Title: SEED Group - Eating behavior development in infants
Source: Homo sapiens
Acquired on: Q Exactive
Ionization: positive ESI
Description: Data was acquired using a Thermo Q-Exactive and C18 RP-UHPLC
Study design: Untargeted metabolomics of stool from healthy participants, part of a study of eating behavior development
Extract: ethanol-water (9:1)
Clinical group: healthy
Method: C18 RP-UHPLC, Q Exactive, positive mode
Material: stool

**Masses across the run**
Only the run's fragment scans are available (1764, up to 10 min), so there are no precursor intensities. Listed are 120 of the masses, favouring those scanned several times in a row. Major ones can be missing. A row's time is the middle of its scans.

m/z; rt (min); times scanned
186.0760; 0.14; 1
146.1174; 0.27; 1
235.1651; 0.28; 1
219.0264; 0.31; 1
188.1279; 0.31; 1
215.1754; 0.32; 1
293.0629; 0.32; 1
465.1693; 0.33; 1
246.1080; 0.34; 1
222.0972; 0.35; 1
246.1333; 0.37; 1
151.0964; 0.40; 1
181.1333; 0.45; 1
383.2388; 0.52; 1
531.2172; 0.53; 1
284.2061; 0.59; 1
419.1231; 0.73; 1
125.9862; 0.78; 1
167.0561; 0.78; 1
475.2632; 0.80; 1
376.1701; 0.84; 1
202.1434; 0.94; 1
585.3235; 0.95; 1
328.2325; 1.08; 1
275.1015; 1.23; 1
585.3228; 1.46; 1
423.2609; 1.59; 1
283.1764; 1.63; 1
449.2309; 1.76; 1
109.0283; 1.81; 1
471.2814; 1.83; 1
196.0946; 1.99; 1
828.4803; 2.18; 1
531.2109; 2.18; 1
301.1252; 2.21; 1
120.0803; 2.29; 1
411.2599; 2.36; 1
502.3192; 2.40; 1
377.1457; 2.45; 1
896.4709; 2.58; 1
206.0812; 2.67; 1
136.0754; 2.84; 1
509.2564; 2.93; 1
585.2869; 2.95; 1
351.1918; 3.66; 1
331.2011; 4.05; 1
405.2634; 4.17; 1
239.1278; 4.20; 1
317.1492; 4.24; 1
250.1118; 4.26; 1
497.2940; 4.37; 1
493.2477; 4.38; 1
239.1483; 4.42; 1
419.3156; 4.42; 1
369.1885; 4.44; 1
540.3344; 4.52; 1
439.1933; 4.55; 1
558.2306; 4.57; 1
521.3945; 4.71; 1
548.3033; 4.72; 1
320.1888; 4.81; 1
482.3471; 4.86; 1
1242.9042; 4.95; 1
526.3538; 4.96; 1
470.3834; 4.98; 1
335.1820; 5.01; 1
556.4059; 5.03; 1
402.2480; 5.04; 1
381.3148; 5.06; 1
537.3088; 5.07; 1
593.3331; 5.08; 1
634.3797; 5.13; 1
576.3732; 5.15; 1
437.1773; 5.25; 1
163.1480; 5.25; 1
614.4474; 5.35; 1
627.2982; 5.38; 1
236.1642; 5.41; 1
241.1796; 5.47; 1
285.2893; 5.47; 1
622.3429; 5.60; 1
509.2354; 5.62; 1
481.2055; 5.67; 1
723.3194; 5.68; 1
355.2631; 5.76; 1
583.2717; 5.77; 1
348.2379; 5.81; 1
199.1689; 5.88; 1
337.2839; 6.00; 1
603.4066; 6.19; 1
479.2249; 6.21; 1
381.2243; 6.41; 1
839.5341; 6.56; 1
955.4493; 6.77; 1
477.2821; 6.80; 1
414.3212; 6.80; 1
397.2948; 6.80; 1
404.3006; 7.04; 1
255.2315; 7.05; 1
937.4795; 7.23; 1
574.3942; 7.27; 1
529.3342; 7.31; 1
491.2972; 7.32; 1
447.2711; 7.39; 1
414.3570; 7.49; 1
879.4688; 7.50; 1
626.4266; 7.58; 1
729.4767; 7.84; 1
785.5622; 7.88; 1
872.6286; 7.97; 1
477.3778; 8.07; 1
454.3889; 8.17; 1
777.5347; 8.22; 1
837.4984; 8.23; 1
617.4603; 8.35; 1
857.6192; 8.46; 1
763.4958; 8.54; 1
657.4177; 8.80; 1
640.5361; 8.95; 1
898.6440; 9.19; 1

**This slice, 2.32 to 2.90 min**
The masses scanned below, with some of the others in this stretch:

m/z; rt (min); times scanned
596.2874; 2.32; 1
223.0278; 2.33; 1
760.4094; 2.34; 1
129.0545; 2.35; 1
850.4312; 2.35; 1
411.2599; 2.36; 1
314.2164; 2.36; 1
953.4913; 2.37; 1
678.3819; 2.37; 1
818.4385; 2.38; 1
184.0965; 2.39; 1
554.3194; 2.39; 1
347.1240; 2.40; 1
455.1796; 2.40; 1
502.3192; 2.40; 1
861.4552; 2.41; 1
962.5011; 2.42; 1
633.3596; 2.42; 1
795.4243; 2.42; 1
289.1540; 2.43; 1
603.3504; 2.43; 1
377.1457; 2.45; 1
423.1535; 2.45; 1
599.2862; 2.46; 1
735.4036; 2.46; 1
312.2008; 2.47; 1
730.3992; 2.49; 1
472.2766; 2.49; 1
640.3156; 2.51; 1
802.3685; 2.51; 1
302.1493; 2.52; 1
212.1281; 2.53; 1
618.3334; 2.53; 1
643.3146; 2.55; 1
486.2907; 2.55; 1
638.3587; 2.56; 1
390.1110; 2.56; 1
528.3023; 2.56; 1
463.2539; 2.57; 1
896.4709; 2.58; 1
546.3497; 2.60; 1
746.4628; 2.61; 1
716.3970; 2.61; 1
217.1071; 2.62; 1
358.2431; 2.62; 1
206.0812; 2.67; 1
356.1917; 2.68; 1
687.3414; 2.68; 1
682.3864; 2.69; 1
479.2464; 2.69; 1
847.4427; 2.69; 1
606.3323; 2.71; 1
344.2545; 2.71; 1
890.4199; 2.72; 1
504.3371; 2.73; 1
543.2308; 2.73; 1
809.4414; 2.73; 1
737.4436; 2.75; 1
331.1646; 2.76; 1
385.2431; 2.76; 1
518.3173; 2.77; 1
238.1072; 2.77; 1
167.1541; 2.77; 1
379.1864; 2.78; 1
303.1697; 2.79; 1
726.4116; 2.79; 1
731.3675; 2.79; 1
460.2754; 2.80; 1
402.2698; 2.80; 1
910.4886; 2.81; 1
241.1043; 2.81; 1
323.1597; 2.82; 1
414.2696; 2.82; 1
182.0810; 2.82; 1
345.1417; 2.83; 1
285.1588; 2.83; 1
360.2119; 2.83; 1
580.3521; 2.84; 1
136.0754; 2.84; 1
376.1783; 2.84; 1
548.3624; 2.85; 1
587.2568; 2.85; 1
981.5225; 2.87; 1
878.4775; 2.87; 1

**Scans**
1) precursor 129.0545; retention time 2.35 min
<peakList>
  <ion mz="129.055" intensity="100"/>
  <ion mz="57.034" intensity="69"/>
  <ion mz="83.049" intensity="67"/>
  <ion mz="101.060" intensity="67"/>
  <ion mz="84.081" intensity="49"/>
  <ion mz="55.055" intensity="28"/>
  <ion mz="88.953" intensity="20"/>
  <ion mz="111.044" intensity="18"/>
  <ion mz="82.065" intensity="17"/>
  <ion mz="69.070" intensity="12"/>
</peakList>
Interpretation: Losses from the precursor: H2O to 111.044, CO to 101.060, CH2O2 to 83.049, C2H2O3 to 55.055. Low-mass fragments fit 111.044 C6H7O2+, 101.060 C5H9O2+, 83.049 C5H7O+, 69.070 C5H9+, 57.034 C3H5O+, 55.055 C4H7+.

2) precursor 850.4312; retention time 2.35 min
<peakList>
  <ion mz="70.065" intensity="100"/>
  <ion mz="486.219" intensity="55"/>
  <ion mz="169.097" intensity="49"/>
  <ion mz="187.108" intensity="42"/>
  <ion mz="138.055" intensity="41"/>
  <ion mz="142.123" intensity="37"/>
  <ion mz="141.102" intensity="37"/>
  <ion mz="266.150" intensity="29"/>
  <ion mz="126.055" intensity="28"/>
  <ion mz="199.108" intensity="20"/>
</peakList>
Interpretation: Low-mass fragments fit 169.097 C8H13N2O2+, 142.123 C8H16NO+, 141.102 C7H13N2O+, 138.055 C7H8NO2+, 126.055 C6H8NO2+, 70.065 C4H8N+. Possible markers: 70.065 (proline immonium).

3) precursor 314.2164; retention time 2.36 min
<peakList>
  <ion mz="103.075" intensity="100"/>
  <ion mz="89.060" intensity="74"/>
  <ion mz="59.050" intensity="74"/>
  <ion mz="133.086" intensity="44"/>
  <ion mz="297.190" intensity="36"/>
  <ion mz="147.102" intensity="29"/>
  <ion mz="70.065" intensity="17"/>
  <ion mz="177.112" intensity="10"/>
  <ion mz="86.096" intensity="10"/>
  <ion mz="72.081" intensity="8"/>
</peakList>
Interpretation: [M+NH4]+ of C13H28O7, probably hexaethylene glycol monomethyl ether, COCCOCCOCCOCCOCCOCCO. (p = 0.77).
Possible structures for C13H28O7 [M+NH4]+ (probability): 0.77 hexaethylene glycol monomethyl ether, COCCOCCOCCOCCOCCOCCO | 0.23 other
Peak assignments: m/z 59.050 C3H7O+ | m/z 89.060 C4H9O2+ | m/z 103.075 C5H11O2+ | m/z 147.102 C7H15O3+ | m/z 297.190 C13H29O7+ (loss of NH3)

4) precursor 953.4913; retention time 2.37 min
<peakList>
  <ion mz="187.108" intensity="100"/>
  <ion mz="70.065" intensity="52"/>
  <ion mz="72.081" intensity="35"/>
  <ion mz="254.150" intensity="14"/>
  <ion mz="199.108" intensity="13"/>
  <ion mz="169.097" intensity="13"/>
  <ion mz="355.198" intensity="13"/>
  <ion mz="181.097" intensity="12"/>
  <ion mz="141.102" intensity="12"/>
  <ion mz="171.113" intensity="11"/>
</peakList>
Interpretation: Low-mass fragments fit 171.113 C8H15N2O2+, 169.097 C8H13N2O2+, 141.102 C7H13N2O+, 72.081 C4H10N+, 70.065 C4H8N+. Possible markers: 70.065 (proline immonium).

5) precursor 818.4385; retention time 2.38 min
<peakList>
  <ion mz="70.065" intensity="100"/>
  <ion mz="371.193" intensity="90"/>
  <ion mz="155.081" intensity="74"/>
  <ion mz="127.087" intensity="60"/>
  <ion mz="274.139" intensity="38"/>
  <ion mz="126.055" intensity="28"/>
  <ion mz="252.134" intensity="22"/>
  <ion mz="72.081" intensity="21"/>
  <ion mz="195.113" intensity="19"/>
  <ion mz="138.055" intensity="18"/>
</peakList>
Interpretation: Low-mass fragments fit 155.081 C7H11N2O2+, 138.055 C7H8NO2+, 127.087 C6H11N2O+, 126.055 C6H8NO2+, 72.081 C4H10N+, 70.065 C4H8N+. Possible markers: 70.065 (proline immonium).

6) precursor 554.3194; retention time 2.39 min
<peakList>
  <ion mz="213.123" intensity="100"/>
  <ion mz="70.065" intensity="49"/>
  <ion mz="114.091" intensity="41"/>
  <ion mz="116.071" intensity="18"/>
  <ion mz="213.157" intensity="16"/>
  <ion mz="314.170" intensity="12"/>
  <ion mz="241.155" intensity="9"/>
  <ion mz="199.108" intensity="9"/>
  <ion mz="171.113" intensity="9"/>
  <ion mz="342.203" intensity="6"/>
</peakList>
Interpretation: Low-mass fragments fit 171.113 C8H15N2O2+, 116.071 C5H10NO2+, 114.091 C6H12NO+, 70.065 C4H8N+. Possible markers: 70.065 (proline immonium).

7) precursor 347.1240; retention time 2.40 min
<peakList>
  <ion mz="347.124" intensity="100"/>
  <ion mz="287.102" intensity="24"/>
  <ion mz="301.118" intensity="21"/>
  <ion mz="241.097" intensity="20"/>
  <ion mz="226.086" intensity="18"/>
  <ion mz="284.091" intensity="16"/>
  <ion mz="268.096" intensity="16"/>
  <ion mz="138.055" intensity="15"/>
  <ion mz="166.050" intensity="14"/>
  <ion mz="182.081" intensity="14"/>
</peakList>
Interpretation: Likely formula C17H18N2O6 ([M+H]+, ion C17H19N2O6+). (p = 0.79).
Peak assignments: m/z 138.055 C7H8NO2+ | m/z 166.050 C8H8NO3+ | m/z 182.081 C9H12NO3+ | m/z 226.086 C14H12NO2+ | m/z 241.097 C14H13N2O2+ | m/z 268.096 C16H14NO3+ (loss of CH5NO3) | m/z 284.091 C16H14NO4+ (loss of CH5NO2) | m/z 287.102 C15H15N2O4+ (loss of C2H4O2) | m/z 301.118 C16H17N2O4+ (loss of CH2O2) | m/z 347.124 precursor

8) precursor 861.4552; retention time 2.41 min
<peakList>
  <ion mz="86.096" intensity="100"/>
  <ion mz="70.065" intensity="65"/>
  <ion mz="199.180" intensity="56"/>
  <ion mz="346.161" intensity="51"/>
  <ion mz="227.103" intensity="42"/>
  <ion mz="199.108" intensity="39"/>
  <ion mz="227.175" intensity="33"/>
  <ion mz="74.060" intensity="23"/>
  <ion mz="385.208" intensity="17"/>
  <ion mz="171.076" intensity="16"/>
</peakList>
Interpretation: Low-mass fragments fit 171.076 C7H11N2O3+, 86.096 C5H12N+, 74.060 C3H8NO+, 70.065 C4H8N+. Possible markers: 86.096 (leucine or isoleucine immonium), 70.065 (proline immonium).

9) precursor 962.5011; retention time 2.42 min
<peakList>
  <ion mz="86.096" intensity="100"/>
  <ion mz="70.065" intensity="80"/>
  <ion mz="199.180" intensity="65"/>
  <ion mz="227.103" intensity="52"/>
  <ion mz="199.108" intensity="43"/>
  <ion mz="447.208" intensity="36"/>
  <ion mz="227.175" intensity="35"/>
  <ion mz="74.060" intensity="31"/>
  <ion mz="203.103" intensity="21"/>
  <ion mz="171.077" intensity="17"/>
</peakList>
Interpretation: Low-mass fragments fit 171.077 C7H11N2O3+, 86.096 C5H12N+, 74.060 C3H8NO+, 70.065 C4H8N+. Possible markers: 86.096 (leucine or isoleucine immonium), 70.065 (proline immonium).

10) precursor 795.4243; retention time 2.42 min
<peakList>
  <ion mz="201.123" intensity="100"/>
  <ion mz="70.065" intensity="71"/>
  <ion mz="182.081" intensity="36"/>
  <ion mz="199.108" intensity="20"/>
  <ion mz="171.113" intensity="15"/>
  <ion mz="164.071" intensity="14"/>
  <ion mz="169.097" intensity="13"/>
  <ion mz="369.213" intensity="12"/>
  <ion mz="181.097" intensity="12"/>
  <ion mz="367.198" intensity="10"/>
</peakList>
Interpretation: Low-mass fragments fit 171.113 C8H15N2O2+, 169.097 C8H13N2O2+, 70.065 C4H8N+. Possible markers: 70.065 (proline immonium).

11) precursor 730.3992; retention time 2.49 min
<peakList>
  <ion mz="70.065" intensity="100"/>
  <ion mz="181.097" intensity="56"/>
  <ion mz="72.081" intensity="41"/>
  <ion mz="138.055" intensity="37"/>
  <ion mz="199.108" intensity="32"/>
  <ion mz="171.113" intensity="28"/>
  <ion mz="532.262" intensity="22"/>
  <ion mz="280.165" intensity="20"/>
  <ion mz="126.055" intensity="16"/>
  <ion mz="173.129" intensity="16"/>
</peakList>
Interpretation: Low-mass fragments fit 173.129 C8H17N2O2+, 171.113 C8H15N2O2+, 138.055 C7H8NO2+, 126.055 C6H8NO2+, 72.081 C4H10N+, 70.065 C4H8N+. Possible markers: 70.065 (proline immonium).

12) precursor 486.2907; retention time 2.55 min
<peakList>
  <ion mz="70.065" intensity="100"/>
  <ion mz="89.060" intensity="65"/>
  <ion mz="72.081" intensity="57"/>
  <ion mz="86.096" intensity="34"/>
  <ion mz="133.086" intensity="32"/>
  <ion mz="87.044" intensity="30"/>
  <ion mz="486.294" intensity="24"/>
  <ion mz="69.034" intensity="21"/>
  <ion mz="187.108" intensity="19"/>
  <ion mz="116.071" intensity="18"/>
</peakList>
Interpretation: Low-mass fragments fit 116.071 C5H10NO2+, 89.060 C4H9O2+, 87.044 C4H7O2+, 86.096 C5H12N+, 72.081 C4H10N+, 70.065 C4H8N+, 69.034 C4H5O+. Possible markers: 89.060 (polyethylene glycol unit), 86.096 (leucine or isoleucine immonium), 70.065 (proline immonium).

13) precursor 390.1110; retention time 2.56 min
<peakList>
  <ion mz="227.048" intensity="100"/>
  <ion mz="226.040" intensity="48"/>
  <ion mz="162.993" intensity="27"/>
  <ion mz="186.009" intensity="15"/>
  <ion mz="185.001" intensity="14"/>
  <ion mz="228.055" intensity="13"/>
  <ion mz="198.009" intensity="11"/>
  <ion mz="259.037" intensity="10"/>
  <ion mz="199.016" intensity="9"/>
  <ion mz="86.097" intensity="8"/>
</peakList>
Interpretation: Formula candidates: C18H20N3O5S+ 0.77. Top candidate: [M+H]+ of C18H19N3O5S. Under C18H20N3O5S+: assigned product ions: 227.048 C9H11N2O3S+, 185.001 C6H5N2O3S+, 86.097 C5H12N+.

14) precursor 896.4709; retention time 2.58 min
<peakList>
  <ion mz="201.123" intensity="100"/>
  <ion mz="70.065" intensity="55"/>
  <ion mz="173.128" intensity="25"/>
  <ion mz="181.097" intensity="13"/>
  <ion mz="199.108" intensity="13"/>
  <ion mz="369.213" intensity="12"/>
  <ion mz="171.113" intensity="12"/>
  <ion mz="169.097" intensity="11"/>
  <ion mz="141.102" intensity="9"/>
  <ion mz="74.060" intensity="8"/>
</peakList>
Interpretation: Low-mass fragments fit 173.128 C8H17N2O2+, 171.113 C8H15N2O2+, 169.097 C8H13N2O2+, 141.102 C7H13N2O+, 74.060 C3H8NO+, 70.065 C4H8N+. Possible markers: 70.065 (proline immonium).

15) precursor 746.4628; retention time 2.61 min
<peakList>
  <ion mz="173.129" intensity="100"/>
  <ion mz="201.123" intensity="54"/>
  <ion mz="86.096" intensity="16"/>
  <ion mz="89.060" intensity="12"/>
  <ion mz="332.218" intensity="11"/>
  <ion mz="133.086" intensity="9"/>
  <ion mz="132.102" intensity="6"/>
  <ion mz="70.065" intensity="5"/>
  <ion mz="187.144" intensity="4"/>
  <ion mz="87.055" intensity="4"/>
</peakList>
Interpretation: Low-mass fragments fit 173.129 C8H17N2O2+, 132.102 C6H14NO2+, 89.060 C4H9O2+, 86.096 C5H12N+. Possible markers: 86.096 (leucine or isoleucine immonium).

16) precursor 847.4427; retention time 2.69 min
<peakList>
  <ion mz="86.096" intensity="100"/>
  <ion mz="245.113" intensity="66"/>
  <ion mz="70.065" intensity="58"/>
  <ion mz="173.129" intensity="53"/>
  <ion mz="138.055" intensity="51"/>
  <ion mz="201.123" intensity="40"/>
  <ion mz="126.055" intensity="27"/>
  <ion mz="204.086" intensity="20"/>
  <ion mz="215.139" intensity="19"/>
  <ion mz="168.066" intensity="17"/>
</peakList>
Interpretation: Low-mass fragments fit 173.129 C8H17N2O2+, 168.066 C8H10NO3+, 138.055 C7H8NO2+, 126.055 C6H8NO2+, 86.096 C5H12N+, 70.065 C4H8N+. Possible markers: 86.096 (leucine or isoleucine immonium), 70.065 (proline immonium).

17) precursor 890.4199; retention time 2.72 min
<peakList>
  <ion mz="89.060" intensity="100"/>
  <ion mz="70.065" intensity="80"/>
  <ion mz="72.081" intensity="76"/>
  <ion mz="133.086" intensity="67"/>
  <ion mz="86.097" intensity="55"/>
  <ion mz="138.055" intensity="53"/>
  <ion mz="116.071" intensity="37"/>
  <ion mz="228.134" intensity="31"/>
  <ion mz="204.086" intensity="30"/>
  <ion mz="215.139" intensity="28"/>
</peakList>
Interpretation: Low-mass fragments fit 138.055 C7H8NO2+, 116.071 C5H10NO2+, 89.060 C4H9O2+, 86.097 C5H12N+, 72.081 C4H10N+, 70.065 C4H8N+. Possible markers: 89.060 (polyethylene glycol unit), 86.097 (leucine or isoleucine immonium), 70.065 (proline immonium).

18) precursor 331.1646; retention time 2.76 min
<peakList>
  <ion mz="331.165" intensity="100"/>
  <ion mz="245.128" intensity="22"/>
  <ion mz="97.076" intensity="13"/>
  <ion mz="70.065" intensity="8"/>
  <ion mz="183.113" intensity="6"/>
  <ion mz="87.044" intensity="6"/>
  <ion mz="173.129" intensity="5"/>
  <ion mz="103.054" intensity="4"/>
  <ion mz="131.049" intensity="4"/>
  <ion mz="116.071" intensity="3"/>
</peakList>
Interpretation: Likely formula C18H22N2O4 ([M+H]+, ion C18H23N2O4+). A better scan would help confirm this. (p = 0.83).
Peak assignments: m/z 70.065 C4H8N+ | m/z 87.044 C4H7O2+ | m/z 97.076 C5H9N2+ | m/z 103.054 C8H7+ | m/z 116.071 C5H10NO2+ | m/z 131.049 C9H7O+ | m/z 173.129 C8H17N2O2+ | m/z 183.113 C9H15N2O2+ | m/z 245.128 C14H17N2O2+ (loss of C4H6O2) | m/z 331.165 precursor

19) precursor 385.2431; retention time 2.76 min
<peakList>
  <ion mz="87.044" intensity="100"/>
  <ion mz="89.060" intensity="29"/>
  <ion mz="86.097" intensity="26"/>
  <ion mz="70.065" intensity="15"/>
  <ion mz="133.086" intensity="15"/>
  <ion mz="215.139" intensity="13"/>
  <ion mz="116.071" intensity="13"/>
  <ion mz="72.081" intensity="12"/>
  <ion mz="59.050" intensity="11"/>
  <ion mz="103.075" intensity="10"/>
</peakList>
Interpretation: Low-mass fragments fit 116.071 C5H10NO2+, 103.075 C5H11O2+, 89.060 C4H9O2+, 87.044 C4H7O2+, 86.097 C5H12N+, 72.081 C4H10N+, 70.065 C4H8N+, 59.050 C3H7O+. Possible markers: 89.060 (polyethylene glycol unit), 86.097 (leucine or isoleucine immonium), 70.065 (proline immonium).

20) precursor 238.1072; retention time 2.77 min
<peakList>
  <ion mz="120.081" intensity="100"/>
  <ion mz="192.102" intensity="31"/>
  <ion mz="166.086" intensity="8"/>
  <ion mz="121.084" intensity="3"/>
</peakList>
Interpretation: Tentatively N-lactoyl-phenylalanine, CC(O)C(=O)NC(Cc1ccccc1)C(=O)O (C12H15NO4, [M+H]+). (p = 0.59).
Possible structures for C12H15NO4 [M+H]+ (probability): 0.59 N-lactoyl-phenylalanine, CC(O)C(=O)NC(Cc1ccccc1)C(=O)O | 0.07 3-hydroxypropionyl phenylalanine, O=C(CCO)NC(Cc1ccccc1)C(=O)O | 0.34 other
Peak assignments: m/z 120.081 C8H10N+ | m/z 166.086 C9H12NO2+ (loss of C3H4O2) | m/z 192.102 C11H14NO2+ (loss of CH2O2)

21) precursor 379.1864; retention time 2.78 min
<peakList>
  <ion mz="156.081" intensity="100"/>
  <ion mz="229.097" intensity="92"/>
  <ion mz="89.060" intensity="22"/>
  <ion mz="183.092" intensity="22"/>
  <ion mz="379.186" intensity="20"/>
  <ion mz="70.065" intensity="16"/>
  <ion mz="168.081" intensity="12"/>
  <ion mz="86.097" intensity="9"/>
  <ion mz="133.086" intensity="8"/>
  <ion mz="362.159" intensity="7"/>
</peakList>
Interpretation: Tentative composition C19H27N2O6+. A better scan would help confirm this. (p = 0.73).
Possible structures for C19H26N2O6 [M+H]+ (probability): 0.26 CC(C=CC1(O)C(C)=CC(=O)CC1(C)C)=CC(=O)NC(CC(N)=O)C(=O)O | 0.74 other
Peak assignments: m/z 70.065 C4H8N+ | m/z 86.097 C5H12N+ | m/z 89.060 C4H9O2+ | m/z 156.081 C11H10N+ | m/z 168.081 C12H10N+ | m/z 183.092 C12H11N2+ | m/z 229.097 C13H13N2O2+ | m/z 362.159 C19H24NO6+ (loss of NH3) | m/z 379.186 precursor

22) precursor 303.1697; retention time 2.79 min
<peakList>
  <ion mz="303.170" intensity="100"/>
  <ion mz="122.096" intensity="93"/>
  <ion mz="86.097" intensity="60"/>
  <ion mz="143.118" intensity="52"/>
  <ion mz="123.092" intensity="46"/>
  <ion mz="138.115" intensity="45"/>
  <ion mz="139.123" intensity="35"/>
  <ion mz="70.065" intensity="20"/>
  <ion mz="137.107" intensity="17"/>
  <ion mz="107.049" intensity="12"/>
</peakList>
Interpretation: Tentative composition C17H23N2O3+. Another ion of the same compound would help confirm this. (p = 0.89).
Peak assignments: m/z 70.065 C4H8N+ | m/z 86.097 C5H12N+ | m/z 107.049 C7H7O+ | m/z 122.096 C8H12N+ | m/z 123.092 C7H11N2+ | m/z 137.107 C8H13N2+ | m/z 139.123 C8H15N2+ | m/z 143.118 C7H15N2O+ | m/z 303.170 precursor

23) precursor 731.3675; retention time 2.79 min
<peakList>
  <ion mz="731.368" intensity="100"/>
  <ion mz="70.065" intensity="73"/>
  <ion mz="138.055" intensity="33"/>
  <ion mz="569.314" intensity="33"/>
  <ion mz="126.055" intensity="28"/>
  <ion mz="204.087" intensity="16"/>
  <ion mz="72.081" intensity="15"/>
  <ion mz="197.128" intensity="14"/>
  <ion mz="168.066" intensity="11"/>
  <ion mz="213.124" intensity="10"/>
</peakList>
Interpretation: Losses from the precursor: C6H10O5 to 569.314. Low-mass fragments fit 168.066 C8H10NO3+, 138.055 C7H8NO2+, 126.055 C6H8NO2+, 72.081 C4H10N+, 70.065 C4H8N+. Possible markers: 70.065 (proline immonium). Formula candidates: C45H51N2O7+ 0.09.

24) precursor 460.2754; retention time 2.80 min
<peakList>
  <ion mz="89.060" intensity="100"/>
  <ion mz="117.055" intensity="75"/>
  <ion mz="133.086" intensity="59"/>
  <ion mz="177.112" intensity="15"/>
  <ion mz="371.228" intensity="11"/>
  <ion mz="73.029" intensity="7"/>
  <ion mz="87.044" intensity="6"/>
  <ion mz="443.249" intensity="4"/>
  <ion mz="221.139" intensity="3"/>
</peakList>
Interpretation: [M+NH4]+ of C19H38O11, probably COC(=O)COCCOCCOCCOCCOCCOCCOCCOCCO. (p = 0.72).
Possible structures for C19H38O11 [M+NH4]+ (probability): 0.72 COC(=O)COCCOCCOCCOCCOCCOCCOCCOCCO | 0.05 O=C(O)CCOCCOCCOCCOCCOCCOCCOCCOCCO | 0.23 other
Peak assignments: m/z 73.029 C3H5O2+ | m/z 87.044 C4H7O2+ | m/z 89.060 C4H9O2+ | m/z 117.055 C5H9O3+ | m/z 177.112 C8H17O4+ | m/z 371.228 C16H35O9+ (loss of C3H7NO2) | m/z 443.249 C19H39O11+ (loss of NH3)

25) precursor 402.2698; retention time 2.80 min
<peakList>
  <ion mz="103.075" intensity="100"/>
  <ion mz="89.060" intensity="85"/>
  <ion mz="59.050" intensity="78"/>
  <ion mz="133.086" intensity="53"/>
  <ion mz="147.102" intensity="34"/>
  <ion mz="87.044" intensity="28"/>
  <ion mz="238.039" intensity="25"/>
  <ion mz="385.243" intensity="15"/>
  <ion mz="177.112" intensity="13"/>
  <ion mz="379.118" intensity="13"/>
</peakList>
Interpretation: Tentatively COCCOCCOCCOCCOCCOCCOCCOCCO (C17H36O9, [M+NH4]+). (p = 0.67). Likely class: Organooxygen compounds.
Possible structures for C17H36O9 [M+NH4]+ (probability): 0.67 COCCOCCOCCOCCOCCOCCOCCOCCO | 0.33 other
Peak assignments: m/z 59.050 C3H7O+ | m/z 87.044 C4H7O2+ | m/z 89.060 C4H9O2+ | m/z 103.075 C5H11O2+ | m/z 147.102 C7H15O3+ | m/z 177.112 C8H17O4+ | m/z 385.243 C17H37O9+ (loss of NH3)

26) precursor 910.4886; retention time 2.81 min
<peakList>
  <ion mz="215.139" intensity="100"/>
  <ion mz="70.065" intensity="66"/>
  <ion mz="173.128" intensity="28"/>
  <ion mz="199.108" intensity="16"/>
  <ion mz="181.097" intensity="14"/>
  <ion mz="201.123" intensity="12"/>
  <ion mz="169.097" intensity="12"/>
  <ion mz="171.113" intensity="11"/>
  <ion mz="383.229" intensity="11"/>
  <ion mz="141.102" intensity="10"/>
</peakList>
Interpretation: Low-mass fragments fit 173.128 C8H17N2O2+, 171.113 C8H15N2O2+, 169.097 C8H13N2O2+, 141.102 C7H13N2O+, 70.065 C4H8N+. Possible markers: 70.065 (proline immonium).

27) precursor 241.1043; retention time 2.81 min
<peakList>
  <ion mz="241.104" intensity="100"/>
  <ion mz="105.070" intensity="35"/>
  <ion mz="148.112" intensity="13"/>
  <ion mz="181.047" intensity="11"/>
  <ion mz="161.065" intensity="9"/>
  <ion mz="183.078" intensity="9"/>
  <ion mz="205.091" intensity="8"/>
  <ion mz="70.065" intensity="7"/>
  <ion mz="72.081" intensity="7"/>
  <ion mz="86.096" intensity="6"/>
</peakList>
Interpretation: Low-mass fragments fit 148.112 C10H14N+, 105.070 C8H9+, 86.096 C5H12N+, 72.081 C4H10N+, 70.065 C4H8N+. Possible markers: 86.096 (leucine or isoleucine immonium), 70.065 (proline immonium).

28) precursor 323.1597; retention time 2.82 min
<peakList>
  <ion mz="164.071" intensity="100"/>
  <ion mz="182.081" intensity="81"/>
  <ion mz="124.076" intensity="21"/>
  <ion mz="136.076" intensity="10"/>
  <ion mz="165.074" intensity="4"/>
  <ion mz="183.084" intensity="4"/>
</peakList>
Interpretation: Tentative composition C16H23N2O5+. (p = 0.51).
Peak assignments: m/z 124.076 C7H10NO+ | m/z 136.076 C8H10NO+ | m/z 164.071 C9H10NO2+ | m/z 182.081 C9H12NO3+

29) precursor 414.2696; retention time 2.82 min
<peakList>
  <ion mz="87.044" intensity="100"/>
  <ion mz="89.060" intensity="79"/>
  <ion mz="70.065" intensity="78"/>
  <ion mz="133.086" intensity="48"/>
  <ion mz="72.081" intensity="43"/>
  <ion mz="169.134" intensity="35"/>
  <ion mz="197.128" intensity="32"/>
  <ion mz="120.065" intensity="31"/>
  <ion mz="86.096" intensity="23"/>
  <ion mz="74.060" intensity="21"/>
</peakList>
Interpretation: Tentative composition C18H40NO9+. (p = 0.71).
Peak assignments: m/z 87.044 C4H7O2+ | m/z 89.060 C4H9O2+

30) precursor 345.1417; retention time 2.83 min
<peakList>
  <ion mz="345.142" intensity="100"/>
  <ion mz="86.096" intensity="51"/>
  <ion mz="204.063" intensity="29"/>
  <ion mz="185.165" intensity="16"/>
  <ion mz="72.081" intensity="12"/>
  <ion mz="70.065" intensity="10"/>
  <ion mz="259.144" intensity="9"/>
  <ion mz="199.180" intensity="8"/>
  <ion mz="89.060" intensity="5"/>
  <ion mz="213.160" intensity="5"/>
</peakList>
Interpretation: Low-mass fragments fit 89.060 C4H9O2+, 86.096 C5H12N+, 72.081 C4H10N+, 70.065 C4H8N+. Possible markers: 86.096 (leucine or isoleucine immonium), 70.065 (proline immonium). Formula candidates: C16H22N2NaO5+ 0.30.

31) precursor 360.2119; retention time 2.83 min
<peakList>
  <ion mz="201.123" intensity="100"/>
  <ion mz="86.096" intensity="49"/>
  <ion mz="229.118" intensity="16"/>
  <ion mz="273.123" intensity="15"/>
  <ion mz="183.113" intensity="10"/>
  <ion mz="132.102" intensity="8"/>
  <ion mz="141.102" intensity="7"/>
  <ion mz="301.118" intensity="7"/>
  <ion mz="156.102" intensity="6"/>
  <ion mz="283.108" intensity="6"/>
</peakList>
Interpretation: Likely formula C16H29N3O6 ([M+H]+, ion C16H30N3O6+). (p = 0.97). Likely class: Polypeptides.
Possible structures for C16H29N3O6 [M+H]+ (probability): 0.11 Asp-Ile-Ile, CCC(C)C(NC(=O)C(NC(=O)C(N)CC(=O)O)C(C)CC)C(=O)O | 0.08 Asp-Leu-Ile, CCC(C)C(NC(=O)C(CC(C)C)NC(=O)C(N)CC(=O)O)C(=O)O | 0.07 Asp-Leu-Leu, CC(C)CC(NC(=O)C(CC(C)C)NC(=O)C(N)CC(=O)O)C(=O)O | 0.07 Asp-Ile-Leu, CCC(C)C(NC(=O)C(N)CC(=O)O)C(=O)NC(CC(C)C)C(=O)O | 0.67 other
Peak assignments: m/z 86.096 C5H12N+ | m/z 132.102 C6H14NO2+ | m/z 141.102 C7H13N2O+ | m/z 156.102 C8H14NO2+ | m/z 183.113 C9H15N2O2+ | m/z 201.123 C9H17N2O3+ | m/z 229.118 C10H17N2O4+

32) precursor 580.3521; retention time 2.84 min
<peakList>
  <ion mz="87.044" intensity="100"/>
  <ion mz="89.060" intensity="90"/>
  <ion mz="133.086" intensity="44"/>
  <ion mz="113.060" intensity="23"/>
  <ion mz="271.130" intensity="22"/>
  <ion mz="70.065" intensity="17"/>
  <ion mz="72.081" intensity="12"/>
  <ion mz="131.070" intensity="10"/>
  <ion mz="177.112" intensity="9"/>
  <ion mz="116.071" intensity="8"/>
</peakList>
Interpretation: Likely formula C24H50O14 ([M+NH4]+, ion C24H54NO14+). (p = 0.77).
Possible structures for C24H50O14 [M+NH4]+ (probability): 0.19 OCCOCCOCCOCCOCCOCCOOCCOCCOCCOCCOCCOCCO | 0.05 OCCOCCOCCOCCOCCOCCOCCOCCOCCOCCOCCOCCOO | 0.76 other
Peak assignments: m/z 87.044 C4H7O2+ | m/z 89.060 C4H9O2+ | m/z 113.060 C6H9O2+ | m/z 131.070 C6H11O3+ | m/z 177.112 C8H17O4+

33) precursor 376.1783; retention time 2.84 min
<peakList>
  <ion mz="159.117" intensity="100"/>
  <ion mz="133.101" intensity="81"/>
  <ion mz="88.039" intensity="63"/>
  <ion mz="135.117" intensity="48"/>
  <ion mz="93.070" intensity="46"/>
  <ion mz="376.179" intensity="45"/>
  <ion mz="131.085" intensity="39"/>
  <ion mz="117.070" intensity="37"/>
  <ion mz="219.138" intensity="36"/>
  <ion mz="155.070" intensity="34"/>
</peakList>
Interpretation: Tentative composition C17H30NO6S+. (p = 0.78).
Peak assignments: m/z 88.039 C3H6NO2+ | m/z 93.070 C7H9+ | m/z 117.070 C9H9+ | m/z 131.085 C10H11+ | m/z 135.117 C10H15+ | m/z 155.070 C8H11O3+ | m/z 159.117 C12H15+ | m/z 219.138 C14H19O2+ | m/z 376.179 precursor

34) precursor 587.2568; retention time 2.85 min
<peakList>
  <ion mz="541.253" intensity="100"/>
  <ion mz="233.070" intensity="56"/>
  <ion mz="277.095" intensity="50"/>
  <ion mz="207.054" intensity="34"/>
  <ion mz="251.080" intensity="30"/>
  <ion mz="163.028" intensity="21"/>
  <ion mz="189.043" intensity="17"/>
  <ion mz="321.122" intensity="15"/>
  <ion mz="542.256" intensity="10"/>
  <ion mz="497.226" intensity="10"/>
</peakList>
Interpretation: Losses from the precursor: CH2O2 to 541.253.

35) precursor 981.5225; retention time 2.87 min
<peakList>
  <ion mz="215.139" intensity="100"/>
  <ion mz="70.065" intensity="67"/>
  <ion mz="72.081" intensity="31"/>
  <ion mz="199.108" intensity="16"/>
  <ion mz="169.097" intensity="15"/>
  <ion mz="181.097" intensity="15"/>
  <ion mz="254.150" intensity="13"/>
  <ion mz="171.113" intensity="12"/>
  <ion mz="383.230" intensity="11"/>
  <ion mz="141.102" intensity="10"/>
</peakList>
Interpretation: Tentative composition C44H73N10O15+. (p = 0.77).
Peak assignments: m/z 70.065 C4H8N+ | m/z 72.081 C4H10N+ | m/z 141.102 C7H13N2O+ | m/z 169.097 C8H13N2O2+ | m/z 171.113 C8H15N2O2+ | m/z 181.097 C9H13N2O2+ | m/z 199.108 C9H15N2O3+ | m/z 215.139 C10H19N2O3+ | m/z 254.150 C12H20N3O3+

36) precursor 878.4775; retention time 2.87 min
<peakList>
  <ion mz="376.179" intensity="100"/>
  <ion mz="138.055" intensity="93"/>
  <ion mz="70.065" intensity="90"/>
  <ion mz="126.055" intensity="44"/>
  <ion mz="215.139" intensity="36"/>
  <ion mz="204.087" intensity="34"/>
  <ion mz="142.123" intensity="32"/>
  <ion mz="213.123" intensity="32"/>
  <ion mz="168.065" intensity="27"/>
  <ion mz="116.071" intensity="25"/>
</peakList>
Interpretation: Low-mass fragments fit 168.065 C8H10NO3+, 142.123 C8H16NO+, 138.055 C7H8NO2+, 126.055 C6H8NO2+, 116.071 C5H10NO2+, 70.065 C4H8N+. Possible markers: 70.065 (proline immonium).

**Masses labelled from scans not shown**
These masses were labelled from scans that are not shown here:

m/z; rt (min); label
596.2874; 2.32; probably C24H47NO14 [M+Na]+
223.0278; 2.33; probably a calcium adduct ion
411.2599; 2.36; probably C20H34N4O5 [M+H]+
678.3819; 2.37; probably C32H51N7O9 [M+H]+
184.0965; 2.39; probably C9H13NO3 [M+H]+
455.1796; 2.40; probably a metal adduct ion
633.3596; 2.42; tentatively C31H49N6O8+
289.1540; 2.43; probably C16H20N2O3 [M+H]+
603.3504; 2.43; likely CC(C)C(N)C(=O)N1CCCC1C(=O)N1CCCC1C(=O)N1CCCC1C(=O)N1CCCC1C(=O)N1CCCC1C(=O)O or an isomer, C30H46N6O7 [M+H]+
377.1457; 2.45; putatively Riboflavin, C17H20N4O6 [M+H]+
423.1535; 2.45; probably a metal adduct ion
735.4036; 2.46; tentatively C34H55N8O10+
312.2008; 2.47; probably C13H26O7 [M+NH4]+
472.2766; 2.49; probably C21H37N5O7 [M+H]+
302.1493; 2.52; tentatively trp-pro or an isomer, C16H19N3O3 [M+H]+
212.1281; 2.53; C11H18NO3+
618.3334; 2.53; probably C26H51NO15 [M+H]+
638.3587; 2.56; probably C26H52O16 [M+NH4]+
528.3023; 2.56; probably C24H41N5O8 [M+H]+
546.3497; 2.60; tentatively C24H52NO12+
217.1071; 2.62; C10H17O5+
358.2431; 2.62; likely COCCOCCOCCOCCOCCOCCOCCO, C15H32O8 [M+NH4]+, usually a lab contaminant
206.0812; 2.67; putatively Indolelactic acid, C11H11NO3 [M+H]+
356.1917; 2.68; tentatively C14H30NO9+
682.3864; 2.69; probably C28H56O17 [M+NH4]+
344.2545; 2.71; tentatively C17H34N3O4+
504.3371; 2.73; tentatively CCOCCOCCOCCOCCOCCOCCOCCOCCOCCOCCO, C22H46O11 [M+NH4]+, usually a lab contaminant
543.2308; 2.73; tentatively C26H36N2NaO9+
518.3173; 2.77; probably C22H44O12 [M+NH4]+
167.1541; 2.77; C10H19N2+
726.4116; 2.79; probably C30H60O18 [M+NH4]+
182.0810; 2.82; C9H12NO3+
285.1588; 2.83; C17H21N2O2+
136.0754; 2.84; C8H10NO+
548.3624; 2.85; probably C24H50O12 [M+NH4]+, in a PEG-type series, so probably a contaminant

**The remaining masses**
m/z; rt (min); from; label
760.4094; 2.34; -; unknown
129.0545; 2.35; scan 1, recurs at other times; unknown (perhaps background, or a peak's tail)
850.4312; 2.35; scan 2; unknown
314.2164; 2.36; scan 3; likely hexaethylene glycol monomethyl ether, C13H28O7 [M+NH4]+, usually a lab contaminant
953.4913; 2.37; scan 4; unknown
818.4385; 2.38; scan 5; unknown
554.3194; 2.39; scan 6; unknown
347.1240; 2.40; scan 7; probably C17H18N2O6 [M+H]+
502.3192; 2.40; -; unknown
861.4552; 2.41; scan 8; unknown
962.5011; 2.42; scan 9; unknown
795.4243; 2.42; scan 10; unknown
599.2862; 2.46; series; probably a PEG-type polymer or detergent, one of a series 44.026 Da apart in neutral mass
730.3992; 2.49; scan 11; unknown
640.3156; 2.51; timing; probably [M+Na]+ of the molecule that gives 618.3334 (C26H51NO15)
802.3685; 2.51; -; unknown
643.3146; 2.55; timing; probably [M+Na]+ of the molecule that gives 638.3587 (C26H52O16)
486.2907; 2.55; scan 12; unknown
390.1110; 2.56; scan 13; unknown
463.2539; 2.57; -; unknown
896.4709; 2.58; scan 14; unknown
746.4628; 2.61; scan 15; unknown
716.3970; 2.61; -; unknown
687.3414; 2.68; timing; probably [M+Na]+ of the molecule that gives 682.3864 (C28H56O17)
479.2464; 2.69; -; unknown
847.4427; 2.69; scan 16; unknown
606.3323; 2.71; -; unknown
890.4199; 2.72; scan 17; unknown
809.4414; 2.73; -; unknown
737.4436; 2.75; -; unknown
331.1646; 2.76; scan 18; probably C18H22N2O4 [M+H]+
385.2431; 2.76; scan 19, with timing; probably [M+H]+ of the molecule that gives 402.2698 (tentatively COCCOCCOCCOCCOCCOCCOCCOCCO), usually a lab contaminant
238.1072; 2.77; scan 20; tentatively N-lactoyl-phenylalanine, C12H15NO4 [M+H]+
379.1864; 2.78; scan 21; tentatively C19H27N2O6+
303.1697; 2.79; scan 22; tentatively C17H23N2O3+
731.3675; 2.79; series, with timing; probably [M+Na]+ of the molecule that gives 726.4116 (C30H60O18)
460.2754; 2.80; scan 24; likely COC(=O)COCCOCCOCCOCCOCCOCCOCCOCCO, C19H38O11 [M+NH4]+, usually a lab contaminant
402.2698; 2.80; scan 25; tentatively COCCOCCOCCOCCOCCOCCOCCOCCO, C17H36O9 [M+NH4]+, usually a lab contaminant
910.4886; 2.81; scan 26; unknown
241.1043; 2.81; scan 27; unknown
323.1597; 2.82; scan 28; tentatively C16H23N2O5+
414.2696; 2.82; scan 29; tentatively C18H40NO9+
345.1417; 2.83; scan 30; unknown
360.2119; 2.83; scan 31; probably C16H29N3O6 [M+H]+
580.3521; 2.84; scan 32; probably C24H50O14 [M+NH4]+
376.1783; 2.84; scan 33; tentatively C17H30NO6S+
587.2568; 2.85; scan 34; unknown
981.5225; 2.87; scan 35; tentatively C44H73N10O15+
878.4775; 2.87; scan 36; unknown

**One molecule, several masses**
- At 2.53 min, 2 masses probably come from one molecule, C26H51NO15: 618.3334 [M+H]+ and 640.3156 [M+Na]+.
- At 2.56 min, 2 masses probably come from one molecule, C26H52O16: 638.3587 [M+NH4]+ and 643.3146 [M+Na]+.
- At 2.69 min, 2 masses probably come from one molecule, C28H56O17: 682.3864 [M+NH4]+ and 687.3414 [M+Na]+.
- At 2.79 min, 2 masses probably come from one molecule, C30H60O18: 726.4116 [M+NH4]+ and 731.3675 [M+Na]+.
- At 2.80 min, 2 masses probably come from one molecule, tentatively COCCOCCOCCOCCOCCOCCOCCOCCO (C17H36O9), usually a lab contaminant: 402.2698 [M+NH4]+ and 385.2431 [M+H]+.